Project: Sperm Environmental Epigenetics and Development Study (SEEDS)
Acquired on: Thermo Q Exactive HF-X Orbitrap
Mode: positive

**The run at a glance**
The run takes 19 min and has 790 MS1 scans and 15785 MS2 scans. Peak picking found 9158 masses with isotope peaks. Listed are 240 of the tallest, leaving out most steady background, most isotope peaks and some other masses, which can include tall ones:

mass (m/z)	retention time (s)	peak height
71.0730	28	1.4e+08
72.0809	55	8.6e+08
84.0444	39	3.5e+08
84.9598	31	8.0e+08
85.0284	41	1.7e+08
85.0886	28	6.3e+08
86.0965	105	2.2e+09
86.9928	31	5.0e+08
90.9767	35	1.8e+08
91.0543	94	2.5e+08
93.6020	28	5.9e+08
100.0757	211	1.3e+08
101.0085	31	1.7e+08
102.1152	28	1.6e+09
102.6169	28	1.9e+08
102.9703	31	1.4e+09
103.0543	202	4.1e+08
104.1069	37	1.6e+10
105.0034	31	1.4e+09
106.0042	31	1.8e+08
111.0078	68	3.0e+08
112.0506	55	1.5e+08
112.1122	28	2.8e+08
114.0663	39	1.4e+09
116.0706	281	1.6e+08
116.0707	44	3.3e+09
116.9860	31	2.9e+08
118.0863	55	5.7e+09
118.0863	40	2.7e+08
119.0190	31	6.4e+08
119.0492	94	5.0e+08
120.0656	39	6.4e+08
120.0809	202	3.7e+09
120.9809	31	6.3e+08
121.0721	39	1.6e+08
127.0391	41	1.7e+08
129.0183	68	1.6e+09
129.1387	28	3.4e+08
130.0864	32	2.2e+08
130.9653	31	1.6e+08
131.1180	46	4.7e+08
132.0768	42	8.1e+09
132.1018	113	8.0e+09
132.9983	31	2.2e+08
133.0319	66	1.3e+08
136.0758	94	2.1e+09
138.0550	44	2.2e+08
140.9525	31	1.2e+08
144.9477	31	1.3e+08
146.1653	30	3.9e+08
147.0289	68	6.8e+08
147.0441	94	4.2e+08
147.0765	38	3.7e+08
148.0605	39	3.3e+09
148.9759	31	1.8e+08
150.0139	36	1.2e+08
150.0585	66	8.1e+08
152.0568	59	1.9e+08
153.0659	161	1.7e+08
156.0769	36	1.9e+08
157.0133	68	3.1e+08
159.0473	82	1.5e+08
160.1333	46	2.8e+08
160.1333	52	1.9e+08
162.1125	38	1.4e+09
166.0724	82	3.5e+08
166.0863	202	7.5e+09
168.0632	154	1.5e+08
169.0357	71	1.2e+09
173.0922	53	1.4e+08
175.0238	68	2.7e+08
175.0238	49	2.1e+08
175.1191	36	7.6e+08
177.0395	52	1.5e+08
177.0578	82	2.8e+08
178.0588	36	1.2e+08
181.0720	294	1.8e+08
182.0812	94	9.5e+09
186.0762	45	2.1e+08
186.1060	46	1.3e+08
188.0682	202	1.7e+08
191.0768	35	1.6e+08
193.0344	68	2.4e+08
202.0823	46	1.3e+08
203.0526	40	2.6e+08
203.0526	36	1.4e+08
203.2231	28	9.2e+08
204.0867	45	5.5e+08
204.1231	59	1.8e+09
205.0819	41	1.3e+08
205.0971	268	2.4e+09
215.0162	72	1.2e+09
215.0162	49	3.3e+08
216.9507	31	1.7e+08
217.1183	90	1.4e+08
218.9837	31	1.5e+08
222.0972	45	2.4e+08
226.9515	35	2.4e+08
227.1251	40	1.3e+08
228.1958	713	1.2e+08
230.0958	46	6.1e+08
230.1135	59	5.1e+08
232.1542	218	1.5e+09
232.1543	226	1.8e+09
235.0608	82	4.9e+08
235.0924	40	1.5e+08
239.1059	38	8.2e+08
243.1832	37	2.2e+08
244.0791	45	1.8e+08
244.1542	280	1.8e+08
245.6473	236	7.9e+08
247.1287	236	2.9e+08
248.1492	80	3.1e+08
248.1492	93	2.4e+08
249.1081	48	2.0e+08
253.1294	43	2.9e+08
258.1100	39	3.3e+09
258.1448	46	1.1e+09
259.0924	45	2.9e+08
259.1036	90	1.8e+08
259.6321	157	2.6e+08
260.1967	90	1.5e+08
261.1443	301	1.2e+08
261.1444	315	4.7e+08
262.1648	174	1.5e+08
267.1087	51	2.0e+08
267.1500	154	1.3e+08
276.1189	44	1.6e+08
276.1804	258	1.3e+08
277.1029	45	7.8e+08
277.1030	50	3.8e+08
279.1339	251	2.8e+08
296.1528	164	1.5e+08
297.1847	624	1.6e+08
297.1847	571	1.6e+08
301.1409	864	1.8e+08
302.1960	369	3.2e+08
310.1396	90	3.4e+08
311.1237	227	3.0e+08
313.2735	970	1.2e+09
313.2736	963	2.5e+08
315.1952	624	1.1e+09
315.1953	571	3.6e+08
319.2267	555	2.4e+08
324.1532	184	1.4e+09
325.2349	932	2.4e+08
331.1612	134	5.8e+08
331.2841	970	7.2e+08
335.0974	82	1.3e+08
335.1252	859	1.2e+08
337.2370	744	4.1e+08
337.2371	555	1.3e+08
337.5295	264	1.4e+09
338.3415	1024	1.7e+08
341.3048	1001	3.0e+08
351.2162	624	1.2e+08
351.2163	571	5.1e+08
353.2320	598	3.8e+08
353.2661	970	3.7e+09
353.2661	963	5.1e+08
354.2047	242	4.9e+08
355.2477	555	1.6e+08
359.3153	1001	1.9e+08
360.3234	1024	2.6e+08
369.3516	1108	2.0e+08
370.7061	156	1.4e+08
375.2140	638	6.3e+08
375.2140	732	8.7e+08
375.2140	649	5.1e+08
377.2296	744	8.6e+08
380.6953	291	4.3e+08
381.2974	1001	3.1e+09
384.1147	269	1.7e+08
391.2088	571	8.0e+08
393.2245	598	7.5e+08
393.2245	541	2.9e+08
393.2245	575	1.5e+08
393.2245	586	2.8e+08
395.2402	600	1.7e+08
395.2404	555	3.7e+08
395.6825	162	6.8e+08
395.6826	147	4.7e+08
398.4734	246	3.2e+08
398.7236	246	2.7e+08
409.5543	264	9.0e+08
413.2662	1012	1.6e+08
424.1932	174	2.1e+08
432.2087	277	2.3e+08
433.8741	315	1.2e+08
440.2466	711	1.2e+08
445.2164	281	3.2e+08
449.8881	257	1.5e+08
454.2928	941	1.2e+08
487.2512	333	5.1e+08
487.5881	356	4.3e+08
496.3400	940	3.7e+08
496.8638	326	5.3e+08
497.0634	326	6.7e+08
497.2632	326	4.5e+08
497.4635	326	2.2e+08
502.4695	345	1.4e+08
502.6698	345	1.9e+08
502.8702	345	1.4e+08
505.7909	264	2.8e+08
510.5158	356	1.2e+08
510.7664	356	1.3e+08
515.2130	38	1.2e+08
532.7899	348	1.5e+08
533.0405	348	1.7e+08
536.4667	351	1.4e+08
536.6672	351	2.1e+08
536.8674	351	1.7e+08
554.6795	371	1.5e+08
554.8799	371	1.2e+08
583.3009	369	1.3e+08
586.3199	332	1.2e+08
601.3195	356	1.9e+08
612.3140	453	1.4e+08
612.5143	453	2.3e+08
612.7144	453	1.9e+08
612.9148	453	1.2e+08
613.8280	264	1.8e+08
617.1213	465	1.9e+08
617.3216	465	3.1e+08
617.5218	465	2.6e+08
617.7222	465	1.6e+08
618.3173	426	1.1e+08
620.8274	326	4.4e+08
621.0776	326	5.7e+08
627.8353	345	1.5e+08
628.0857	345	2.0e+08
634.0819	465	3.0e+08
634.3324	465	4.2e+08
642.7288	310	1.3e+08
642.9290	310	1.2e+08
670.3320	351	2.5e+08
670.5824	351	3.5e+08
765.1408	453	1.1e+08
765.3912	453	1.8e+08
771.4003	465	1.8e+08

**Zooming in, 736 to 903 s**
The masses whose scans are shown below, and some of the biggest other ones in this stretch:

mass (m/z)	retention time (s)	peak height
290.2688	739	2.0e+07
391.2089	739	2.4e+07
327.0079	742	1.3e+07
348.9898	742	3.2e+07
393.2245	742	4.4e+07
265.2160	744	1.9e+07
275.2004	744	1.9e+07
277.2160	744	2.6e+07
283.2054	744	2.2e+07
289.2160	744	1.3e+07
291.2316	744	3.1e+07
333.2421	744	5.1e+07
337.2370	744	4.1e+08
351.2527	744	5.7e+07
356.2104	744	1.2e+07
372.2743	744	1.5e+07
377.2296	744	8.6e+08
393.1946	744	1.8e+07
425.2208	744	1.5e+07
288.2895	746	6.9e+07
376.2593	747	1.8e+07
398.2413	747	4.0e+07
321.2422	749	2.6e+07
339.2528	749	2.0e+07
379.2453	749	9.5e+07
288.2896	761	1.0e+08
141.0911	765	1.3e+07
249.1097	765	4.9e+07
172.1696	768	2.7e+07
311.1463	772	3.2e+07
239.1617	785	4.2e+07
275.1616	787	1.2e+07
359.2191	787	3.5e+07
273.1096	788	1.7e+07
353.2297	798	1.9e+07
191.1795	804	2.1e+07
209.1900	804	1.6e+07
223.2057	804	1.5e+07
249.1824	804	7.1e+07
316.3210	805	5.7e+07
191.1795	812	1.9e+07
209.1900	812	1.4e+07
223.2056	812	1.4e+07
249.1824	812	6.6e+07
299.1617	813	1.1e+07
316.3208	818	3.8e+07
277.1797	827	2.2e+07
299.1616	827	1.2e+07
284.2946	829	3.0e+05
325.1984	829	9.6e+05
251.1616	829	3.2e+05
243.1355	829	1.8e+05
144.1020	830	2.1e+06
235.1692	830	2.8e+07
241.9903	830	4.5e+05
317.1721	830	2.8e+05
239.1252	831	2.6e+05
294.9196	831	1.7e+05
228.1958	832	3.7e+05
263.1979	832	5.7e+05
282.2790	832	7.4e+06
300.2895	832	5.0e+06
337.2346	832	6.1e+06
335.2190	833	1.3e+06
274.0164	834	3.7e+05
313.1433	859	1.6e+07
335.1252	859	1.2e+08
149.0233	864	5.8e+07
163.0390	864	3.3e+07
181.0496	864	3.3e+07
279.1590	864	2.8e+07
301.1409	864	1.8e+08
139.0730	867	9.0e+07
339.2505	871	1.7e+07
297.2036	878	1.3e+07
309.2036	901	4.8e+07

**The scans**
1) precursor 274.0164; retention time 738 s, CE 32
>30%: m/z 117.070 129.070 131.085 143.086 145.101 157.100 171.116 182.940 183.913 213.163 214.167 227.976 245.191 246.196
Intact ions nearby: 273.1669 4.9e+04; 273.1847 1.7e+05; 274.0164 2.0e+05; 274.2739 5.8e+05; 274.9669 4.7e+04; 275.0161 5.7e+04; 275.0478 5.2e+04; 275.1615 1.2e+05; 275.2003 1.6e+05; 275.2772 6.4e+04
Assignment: Likely inorganic or metal-containing ion. A better scan would help confirm this. Estimated probability 0.78. The spectrum may be mixed.

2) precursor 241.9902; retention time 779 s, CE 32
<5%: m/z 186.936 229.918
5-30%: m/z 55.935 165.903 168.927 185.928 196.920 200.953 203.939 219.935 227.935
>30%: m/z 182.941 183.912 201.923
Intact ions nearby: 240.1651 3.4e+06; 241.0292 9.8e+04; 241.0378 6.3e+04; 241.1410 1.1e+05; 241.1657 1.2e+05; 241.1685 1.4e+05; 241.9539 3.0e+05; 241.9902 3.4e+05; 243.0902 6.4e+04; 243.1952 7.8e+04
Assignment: Likely inorganic or metal-containing ion. Estimated probability 0.80.

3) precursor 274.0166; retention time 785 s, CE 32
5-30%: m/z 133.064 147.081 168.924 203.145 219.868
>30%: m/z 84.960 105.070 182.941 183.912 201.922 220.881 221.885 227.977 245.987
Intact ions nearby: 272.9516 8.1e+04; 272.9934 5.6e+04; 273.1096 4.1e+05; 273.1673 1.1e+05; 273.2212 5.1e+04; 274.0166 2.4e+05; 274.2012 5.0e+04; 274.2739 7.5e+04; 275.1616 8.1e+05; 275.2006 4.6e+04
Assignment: Likely inorganic or metal-containing ion. A better scan would help confirm this. Estimated probability 0.78.

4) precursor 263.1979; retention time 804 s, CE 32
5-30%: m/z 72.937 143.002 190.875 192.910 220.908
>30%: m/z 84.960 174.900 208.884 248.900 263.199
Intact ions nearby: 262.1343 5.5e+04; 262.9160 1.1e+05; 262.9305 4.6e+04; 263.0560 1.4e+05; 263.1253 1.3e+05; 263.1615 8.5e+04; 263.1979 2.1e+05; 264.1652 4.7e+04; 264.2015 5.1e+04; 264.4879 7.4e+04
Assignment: Ion formula C15H28NaO2+; adduct and structure open. Another ion of the same compound would help confirm this. Much of the strong signal is not assigned to this ion. The spectrum may be mixed.

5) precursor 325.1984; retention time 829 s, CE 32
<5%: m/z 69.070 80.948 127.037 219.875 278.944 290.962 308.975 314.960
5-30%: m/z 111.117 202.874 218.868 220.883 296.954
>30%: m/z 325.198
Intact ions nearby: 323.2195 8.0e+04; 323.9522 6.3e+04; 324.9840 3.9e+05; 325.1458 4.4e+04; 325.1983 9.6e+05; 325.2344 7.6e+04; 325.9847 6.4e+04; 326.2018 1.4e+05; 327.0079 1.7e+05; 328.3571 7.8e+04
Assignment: Likely formula C16H30O5 ([M+Na]+, ion C16H30NaO5+).

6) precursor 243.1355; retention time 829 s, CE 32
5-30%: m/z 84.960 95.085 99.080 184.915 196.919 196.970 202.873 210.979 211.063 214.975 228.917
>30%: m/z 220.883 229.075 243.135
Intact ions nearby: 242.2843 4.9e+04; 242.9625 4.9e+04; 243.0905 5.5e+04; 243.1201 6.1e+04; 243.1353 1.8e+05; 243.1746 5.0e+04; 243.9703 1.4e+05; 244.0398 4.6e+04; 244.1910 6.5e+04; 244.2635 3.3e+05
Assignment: Small ions: 99.080 C6H11O+, 95.085 C7H11+. The spectrum may be mixed.

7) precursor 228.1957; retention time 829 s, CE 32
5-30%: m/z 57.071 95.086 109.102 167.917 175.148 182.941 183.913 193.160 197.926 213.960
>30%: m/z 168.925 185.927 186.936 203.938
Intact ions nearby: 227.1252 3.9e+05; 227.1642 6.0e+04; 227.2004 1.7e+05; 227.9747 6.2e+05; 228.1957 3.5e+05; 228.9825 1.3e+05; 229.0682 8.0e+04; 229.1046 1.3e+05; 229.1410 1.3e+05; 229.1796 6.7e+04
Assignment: Tentative composition C13H26NO2+. The call may need more than this one scan. Much of the strong signal is not assigned to this ion. The spectrum may be mixed.

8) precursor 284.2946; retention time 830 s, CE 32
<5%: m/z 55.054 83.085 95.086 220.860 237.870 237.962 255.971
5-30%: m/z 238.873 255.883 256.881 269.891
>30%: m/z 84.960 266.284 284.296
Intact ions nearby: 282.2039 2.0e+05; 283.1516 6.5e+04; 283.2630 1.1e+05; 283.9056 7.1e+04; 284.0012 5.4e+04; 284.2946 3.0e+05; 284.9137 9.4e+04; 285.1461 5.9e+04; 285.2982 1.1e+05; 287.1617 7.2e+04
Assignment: Likely formula C18H37NO ([M+H]+, ion C18H38NO+). Estimated probability 0.84.
Peaks:
284.296 C18H38NO+ precursor
266.284 C18H36N+ loss of H2O
95.086 C7H11+
83.085 C6H11+
55.054 C4H7+

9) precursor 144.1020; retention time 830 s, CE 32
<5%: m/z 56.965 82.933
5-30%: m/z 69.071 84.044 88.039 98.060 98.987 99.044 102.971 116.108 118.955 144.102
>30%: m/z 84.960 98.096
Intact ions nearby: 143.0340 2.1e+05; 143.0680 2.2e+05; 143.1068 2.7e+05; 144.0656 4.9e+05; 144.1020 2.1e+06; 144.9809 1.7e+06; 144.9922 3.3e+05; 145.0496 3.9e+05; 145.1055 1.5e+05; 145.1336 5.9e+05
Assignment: Ion formula C7H14NO2+; adduct and structure open.

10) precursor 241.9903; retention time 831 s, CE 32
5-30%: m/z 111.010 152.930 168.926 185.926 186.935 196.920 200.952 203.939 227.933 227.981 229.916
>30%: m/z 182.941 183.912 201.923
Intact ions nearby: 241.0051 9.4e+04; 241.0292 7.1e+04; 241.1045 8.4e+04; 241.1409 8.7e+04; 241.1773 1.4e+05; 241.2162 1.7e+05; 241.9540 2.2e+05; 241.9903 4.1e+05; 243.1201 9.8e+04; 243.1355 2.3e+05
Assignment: Likely inorganic or metal-containing ion. Estimated probability 0.80.

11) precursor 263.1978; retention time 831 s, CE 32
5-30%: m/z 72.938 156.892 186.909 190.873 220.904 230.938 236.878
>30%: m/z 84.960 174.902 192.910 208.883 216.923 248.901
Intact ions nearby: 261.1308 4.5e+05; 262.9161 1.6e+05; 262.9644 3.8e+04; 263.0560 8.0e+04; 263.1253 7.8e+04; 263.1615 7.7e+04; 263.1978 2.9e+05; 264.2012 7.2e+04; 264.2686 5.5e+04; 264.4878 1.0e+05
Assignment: Likely inorganic or metal-containing ion. Estimated probability 0.80. The spectrum may be mixed.

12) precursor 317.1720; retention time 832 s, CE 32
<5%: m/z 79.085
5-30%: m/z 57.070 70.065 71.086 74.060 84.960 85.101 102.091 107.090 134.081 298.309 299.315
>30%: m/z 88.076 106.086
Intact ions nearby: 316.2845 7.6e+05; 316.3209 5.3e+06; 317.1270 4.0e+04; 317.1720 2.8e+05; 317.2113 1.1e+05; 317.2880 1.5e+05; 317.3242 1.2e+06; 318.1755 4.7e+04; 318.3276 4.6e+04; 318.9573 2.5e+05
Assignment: Small ions: 134.081 C5H12NO3+, 106.086 C4H12NO2+, 102.091 C5H12NO+, 88.076 C4H10NO+, 85.101 C6H13+, 74.060 C3H8NO+, 71.086 C5H11+, 70.065 C4H8N+, 57.070 C4H9+. Often a marker: 70.065 (proline immonium); isomers are possible. The spectrum may be mixed.

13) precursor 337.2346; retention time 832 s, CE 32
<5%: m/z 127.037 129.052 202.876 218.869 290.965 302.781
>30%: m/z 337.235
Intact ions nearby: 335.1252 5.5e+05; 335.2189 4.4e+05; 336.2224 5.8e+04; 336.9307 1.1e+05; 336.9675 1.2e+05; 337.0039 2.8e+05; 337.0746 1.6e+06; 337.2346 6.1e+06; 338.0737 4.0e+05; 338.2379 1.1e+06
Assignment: Tentative composition C18H34NaO4+. Another ion of the same compound would help confirm this. Estimated probability 0.71.
Peaks:
337.235 C18H34NaO4+ precursor
129.052 C4H10NaO3+
127.037 C4H8NaO3+

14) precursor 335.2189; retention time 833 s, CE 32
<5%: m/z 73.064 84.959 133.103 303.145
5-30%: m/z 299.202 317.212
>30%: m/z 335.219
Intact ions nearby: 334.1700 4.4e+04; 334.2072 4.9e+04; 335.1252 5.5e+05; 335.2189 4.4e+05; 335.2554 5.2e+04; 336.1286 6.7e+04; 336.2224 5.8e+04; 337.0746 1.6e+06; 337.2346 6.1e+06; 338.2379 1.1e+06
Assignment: Tentative composition C18H32NaO4+. A better scan would help confirm this. The spectrum may be mixed.

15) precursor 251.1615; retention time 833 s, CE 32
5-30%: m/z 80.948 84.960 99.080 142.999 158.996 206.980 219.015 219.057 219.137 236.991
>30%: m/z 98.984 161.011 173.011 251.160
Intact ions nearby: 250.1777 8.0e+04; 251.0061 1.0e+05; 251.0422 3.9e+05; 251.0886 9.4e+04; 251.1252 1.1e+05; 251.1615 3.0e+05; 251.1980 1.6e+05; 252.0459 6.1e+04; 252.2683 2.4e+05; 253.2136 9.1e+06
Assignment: Small ions: 99.080 C6H11O+. The spectrum may be mixed.

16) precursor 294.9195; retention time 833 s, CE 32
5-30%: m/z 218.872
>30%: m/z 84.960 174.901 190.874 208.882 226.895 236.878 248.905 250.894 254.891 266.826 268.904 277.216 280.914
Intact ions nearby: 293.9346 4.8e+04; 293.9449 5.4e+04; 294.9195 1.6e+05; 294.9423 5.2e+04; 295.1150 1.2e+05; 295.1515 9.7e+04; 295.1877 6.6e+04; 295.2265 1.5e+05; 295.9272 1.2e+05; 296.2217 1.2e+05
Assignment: Likely inorganic or metal-containing ion. Estimated probability 0.80. The spectrum may be mixed.

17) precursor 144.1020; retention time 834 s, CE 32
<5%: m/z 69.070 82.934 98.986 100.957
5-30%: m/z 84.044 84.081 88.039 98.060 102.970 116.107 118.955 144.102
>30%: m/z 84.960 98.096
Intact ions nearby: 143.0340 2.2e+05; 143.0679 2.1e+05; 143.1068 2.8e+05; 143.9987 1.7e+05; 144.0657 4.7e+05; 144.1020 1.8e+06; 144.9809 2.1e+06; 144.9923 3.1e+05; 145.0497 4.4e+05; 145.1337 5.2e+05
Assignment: Ion formula C7H14NO2+; adduct and structure open.

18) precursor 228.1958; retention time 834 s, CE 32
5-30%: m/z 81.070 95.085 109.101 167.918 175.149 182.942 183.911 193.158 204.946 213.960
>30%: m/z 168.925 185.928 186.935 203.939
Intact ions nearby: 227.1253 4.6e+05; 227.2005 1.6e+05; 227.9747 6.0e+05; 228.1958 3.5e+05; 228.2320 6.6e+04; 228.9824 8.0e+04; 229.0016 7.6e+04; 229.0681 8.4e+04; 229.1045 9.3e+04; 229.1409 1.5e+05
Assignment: Tentative composition C13H26NO2+. The call may need more than this one scan. Much of the strong signal is not assigned to this ion. The spectrum may be mixed.

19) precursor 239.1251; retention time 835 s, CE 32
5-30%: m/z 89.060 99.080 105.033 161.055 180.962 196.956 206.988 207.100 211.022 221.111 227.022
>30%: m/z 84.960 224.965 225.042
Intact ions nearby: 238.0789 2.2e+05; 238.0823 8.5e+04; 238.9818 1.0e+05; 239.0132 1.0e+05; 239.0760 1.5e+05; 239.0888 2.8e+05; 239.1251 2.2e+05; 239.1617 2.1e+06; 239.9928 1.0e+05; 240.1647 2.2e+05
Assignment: Likely metal adduct ion. Estimated probability 0.93. The spectrum may be mixed.

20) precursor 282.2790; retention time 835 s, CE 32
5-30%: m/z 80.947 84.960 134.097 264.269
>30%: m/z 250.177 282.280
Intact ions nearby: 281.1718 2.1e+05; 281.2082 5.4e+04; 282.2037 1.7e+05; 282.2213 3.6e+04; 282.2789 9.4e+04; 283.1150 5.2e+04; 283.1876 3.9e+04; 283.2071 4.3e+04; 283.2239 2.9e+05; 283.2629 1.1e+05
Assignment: Ion formula C18H36NO+; adduct and structure open. A better scan would help confirm this. The spectrum may be mixed.

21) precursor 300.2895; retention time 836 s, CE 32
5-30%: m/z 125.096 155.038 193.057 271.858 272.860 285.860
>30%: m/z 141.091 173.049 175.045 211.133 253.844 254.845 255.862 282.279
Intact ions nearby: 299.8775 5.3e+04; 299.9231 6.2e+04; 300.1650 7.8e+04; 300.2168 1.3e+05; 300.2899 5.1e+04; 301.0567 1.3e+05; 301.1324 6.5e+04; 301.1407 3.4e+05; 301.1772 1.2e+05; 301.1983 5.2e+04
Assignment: Likely formula C18H37NO2 ([M+H]+, ion C18H38NO2+). Much of the strong signal is not assigned to this ion. The spectrum may be mixed.

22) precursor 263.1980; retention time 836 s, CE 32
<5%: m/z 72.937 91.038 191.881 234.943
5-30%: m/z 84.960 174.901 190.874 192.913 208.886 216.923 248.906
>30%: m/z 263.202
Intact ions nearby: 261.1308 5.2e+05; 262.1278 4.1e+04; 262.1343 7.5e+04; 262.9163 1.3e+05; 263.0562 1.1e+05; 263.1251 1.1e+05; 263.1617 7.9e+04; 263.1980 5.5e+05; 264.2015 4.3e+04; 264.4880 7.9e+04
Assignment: Likely inorganic or metal-containing ion. Estimated probability 0.80.

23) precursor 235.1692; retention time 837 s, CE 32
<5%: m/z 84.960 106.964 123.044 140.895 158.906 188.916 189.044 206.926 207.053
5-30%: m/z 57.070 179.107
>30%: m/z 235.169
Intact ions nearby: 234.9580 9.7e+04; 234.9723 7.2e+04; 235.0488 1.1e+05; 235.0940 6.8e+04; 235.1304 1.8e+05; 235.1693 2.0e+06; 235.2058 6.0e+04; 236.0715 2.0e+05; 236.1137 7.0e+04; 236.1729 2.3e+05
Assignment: Tentatively 3,5-Ditert-butyl-4-hydroxybenzaldehyde, CC(C)(C)c1cc(C=O)cc(C(C)(C)C)c1O or a related isomer (C15H22O2, [M+H]+). Estimated probability 0.57.
Peaks:
235.169 C15H23O2+ precursor
179.107 C11H15O2+ loss of C4H8
123.044 C7H7O2+
57.070 C4H9+
Possible structures for C15H22O2 [M+H]+ (probability):
3,5-Ditert-butyl-4-hydroxybenzaldehyde, CC(C)(C)c1cc(C=O)cc(C(C)(C)C)c1O 0.43
3,5-Di-tert-butylsalicylaldehyde, CC(C)(C)c1cc(C=O)c(O)c(C(C)(C)C)c1 0.06
something else 0.51

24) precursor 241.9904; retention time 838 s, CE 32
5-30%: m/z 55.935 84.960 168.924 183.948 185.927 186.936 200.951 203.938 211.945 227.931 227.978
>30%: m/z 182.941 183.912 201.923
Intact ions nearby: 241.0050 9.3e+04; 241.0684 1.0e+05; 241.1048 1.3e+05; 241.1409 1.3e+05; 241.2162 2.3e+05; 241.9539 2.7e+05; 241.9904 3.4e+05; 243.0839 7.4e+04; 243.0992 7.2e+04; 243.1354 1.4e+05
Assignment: Likely inorganic or metal-containing ion. Estimated probability 0.80.

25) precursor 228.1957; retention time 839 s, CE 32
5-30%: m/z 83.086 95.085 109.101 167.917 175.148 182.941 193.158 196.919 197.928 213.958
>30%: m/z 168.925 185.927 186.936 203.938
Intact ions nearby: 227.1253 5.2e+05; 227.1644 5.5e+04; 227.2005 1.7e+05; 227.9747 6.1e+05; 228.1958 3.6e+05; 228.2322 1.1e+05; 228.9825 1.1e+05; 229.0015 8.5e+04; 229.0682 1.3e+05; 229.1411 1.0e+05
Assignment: Tentative composition C13H26NO2+. The call may need more than this one scan. Much of the strong signal is not assigned to this ion. The spectrum may be mixed.

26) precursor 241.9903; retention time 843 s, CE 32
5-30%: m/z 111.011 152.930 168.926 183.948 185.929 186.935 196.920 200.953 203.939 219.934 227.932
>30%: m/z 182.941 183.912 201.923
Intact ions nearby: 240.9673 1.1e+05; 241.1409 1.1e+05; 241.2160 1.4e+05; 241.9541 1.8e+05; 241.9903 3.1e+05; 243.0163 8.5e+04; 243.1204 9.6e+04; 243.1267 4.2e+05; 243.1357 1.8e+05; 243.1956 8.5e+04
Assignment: Likely inorganic or metal-containing ion. Estimated probability 0.80.

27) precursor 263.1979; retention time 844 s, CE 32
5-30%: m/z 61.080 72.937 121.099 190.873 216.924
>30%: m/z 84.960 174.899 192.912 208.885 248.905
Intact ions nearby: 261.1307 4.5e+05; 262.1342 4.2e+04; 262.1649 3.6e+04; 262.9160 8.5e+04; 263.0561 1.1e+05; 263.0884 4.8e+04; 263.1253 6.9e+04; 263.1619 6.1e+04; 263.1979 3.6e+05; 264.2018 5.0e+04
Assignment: Likely inorganic or metal-containing ion. Estimated probability 0.80. The spectrum may be mixed.

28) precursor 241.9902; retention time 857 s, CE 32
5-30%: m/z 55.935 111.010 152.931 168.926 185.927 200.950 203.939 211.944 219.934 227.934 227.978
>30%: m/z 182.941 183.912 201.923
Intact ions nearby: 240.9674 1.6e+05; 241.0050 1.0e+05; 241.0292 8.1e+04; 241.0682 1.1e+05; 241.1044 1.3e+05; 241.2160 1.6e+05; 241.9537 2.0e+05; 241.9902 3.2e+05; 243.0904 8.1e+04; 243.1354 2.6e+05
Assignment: Likely inorganic or metal-containing ion. Estimated probability 0.80.

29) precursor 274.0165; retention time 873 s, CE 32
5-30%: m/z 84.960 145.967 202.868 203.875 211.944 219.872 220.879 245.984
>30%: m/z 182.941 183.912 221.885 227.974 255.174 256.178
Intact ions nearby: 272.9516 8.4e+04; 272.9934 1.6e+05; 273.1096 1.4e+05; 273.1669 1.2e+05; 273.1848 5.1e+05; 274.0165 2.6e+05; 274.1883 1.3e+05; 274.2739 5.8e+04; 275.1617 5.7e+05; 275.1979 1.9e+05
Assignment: Likely inorganic or metal-containing ion. Estimated probability 0.80. The spectrum may be mixed.

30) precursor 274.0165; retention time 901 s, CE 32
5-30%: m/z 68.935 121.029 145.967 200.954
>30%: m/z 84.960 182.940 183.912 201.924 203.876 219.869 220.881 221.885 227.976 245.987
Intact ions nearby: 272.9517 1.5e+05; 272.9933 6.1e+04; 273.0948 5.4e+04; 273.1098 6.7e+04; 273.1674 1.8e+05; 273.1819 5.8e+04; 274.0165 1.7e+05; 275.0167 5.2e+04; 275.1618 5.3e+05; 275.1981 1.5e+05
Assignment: Likely inorganic or metal-containing ion. Estimated probability 0.80.

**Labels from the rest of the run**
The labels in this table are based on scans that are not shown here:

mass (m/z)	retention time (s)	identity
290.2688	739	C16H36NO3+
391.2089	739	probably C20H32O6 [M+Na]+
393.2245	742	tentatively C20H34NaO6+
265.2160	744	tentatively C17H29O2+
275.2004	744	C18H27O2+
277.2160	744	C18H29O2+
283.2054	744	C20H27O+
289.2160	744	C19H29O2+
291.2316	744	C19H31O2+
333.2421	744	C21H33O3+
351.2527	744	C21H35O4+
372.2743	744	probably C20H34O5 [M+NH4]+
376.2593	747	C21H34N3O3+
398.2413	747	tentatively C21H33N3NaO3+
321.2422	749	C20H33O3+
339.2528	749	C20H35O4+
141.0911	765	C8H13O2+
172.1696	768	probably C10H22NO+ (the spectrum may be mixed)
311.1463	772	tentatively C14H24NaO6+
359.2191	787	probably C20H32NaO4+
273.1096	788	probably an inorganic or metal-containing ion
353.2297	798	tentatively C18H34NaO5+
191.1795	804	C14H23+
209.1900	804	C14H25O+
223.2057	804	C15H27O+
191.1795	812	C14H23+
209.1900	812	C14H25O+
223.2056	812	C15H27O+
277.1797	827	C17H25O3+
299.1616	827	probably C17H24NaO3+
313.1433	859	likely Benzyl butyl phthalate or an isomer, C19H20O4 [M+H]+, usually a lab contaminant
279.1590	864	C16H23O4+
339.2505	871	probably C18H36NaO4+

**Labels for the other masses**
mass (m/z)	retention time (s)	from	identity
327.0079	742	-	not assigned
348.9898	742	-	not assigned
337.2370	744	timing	probably [M+H-H2O]+ of the molecule that gives 372.2743 (C20H34O5)
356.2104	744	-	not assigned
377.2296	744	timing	probably [M+Na]+ of the molecule that gives 372.2743 (C20H34O5)
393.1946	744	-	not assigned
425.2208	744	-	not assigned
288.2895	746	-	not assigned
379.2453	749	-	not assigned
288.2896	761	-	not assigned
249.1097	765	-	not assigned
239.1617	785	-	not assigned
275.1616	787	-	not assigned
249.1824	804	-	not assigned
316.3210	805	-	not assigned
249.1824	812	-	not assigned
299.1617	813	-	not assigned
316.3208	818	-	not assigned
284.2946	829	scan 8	probably C18H37NO [M+H]+
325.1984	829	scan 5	probably C16H30O5 [M+Na]+
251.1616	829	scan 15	not assigned
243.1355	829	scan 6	not assigned
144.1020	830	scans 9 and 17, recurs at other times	probably C7H14NO2+ (perhaps background, or a peak's tail)
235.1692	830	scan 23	tentatively 3,5-Ditert-butyl-4-hydroxybenzaldehyde or an isomer, C15H22O2 [M+H]+, usually a lab contaminant
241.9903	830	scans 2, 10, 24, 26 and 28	probably an inorganic or metal-containing ion
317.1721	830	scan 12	not assigned
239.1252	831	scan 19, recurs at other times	probably a metal adduct ion (perhaps background, or a peak's tail)
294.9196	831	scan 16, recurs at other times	probably an inorganic or metal-containing ion (perhaps background, or a peak's tail)
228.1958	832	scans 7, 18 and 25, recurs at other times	tentatively C13H26NO2+ (the spectrum may be mixed) (perhaps background, or a peak's tail)
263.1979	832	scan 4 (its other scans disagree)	probably C15H28NaO2+ (the spectrum may be mixed)
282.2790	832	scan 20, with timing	probably [M+H-H2O]+ of the molecule that gives 300.2895 (C18H37NO2)
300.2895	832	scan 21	probably C18H37NO2 [M+H]+ (the spectrum may be mixed)
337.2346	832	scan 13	tentatively C18H34NaO4+
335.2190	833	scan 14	tentatively C18H32NaO4+ (the spectrum may be mixed)
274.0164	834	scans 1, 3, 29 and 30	probably an inorganic or metal-containing ion
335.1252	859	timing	probably [M+Na]+ of the molecule that gives 313.1433 (likely Benzyl butyl phthalate or an isomer), usually a lab contaminant
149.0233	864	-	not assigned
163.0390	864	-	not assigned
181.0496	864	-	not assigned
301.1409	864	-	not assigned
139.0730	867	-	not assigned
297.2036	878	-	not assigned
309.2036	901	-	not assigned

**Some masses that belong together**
- At 744 s, 3 masses probably come from one molecule, C20H34O5: 372.2743 [M+NH4]+, 377.2296 [M+Na]+ and 337.2370 [M+H-H2O]+.
- At 832 s, 2 masses probably come from one molecule, C18H37NO2: 300.2895 [M+H]+ and 282.2790 [M+H-H2O]+.
- At 859 s, 2 masses probably come from one molecule, likely Benzyl butyl phthalate or an isomer (C19H20O4), usually a lab contaminant: 313.1433 [M+H]+ and 335.1252 [M+Na]+.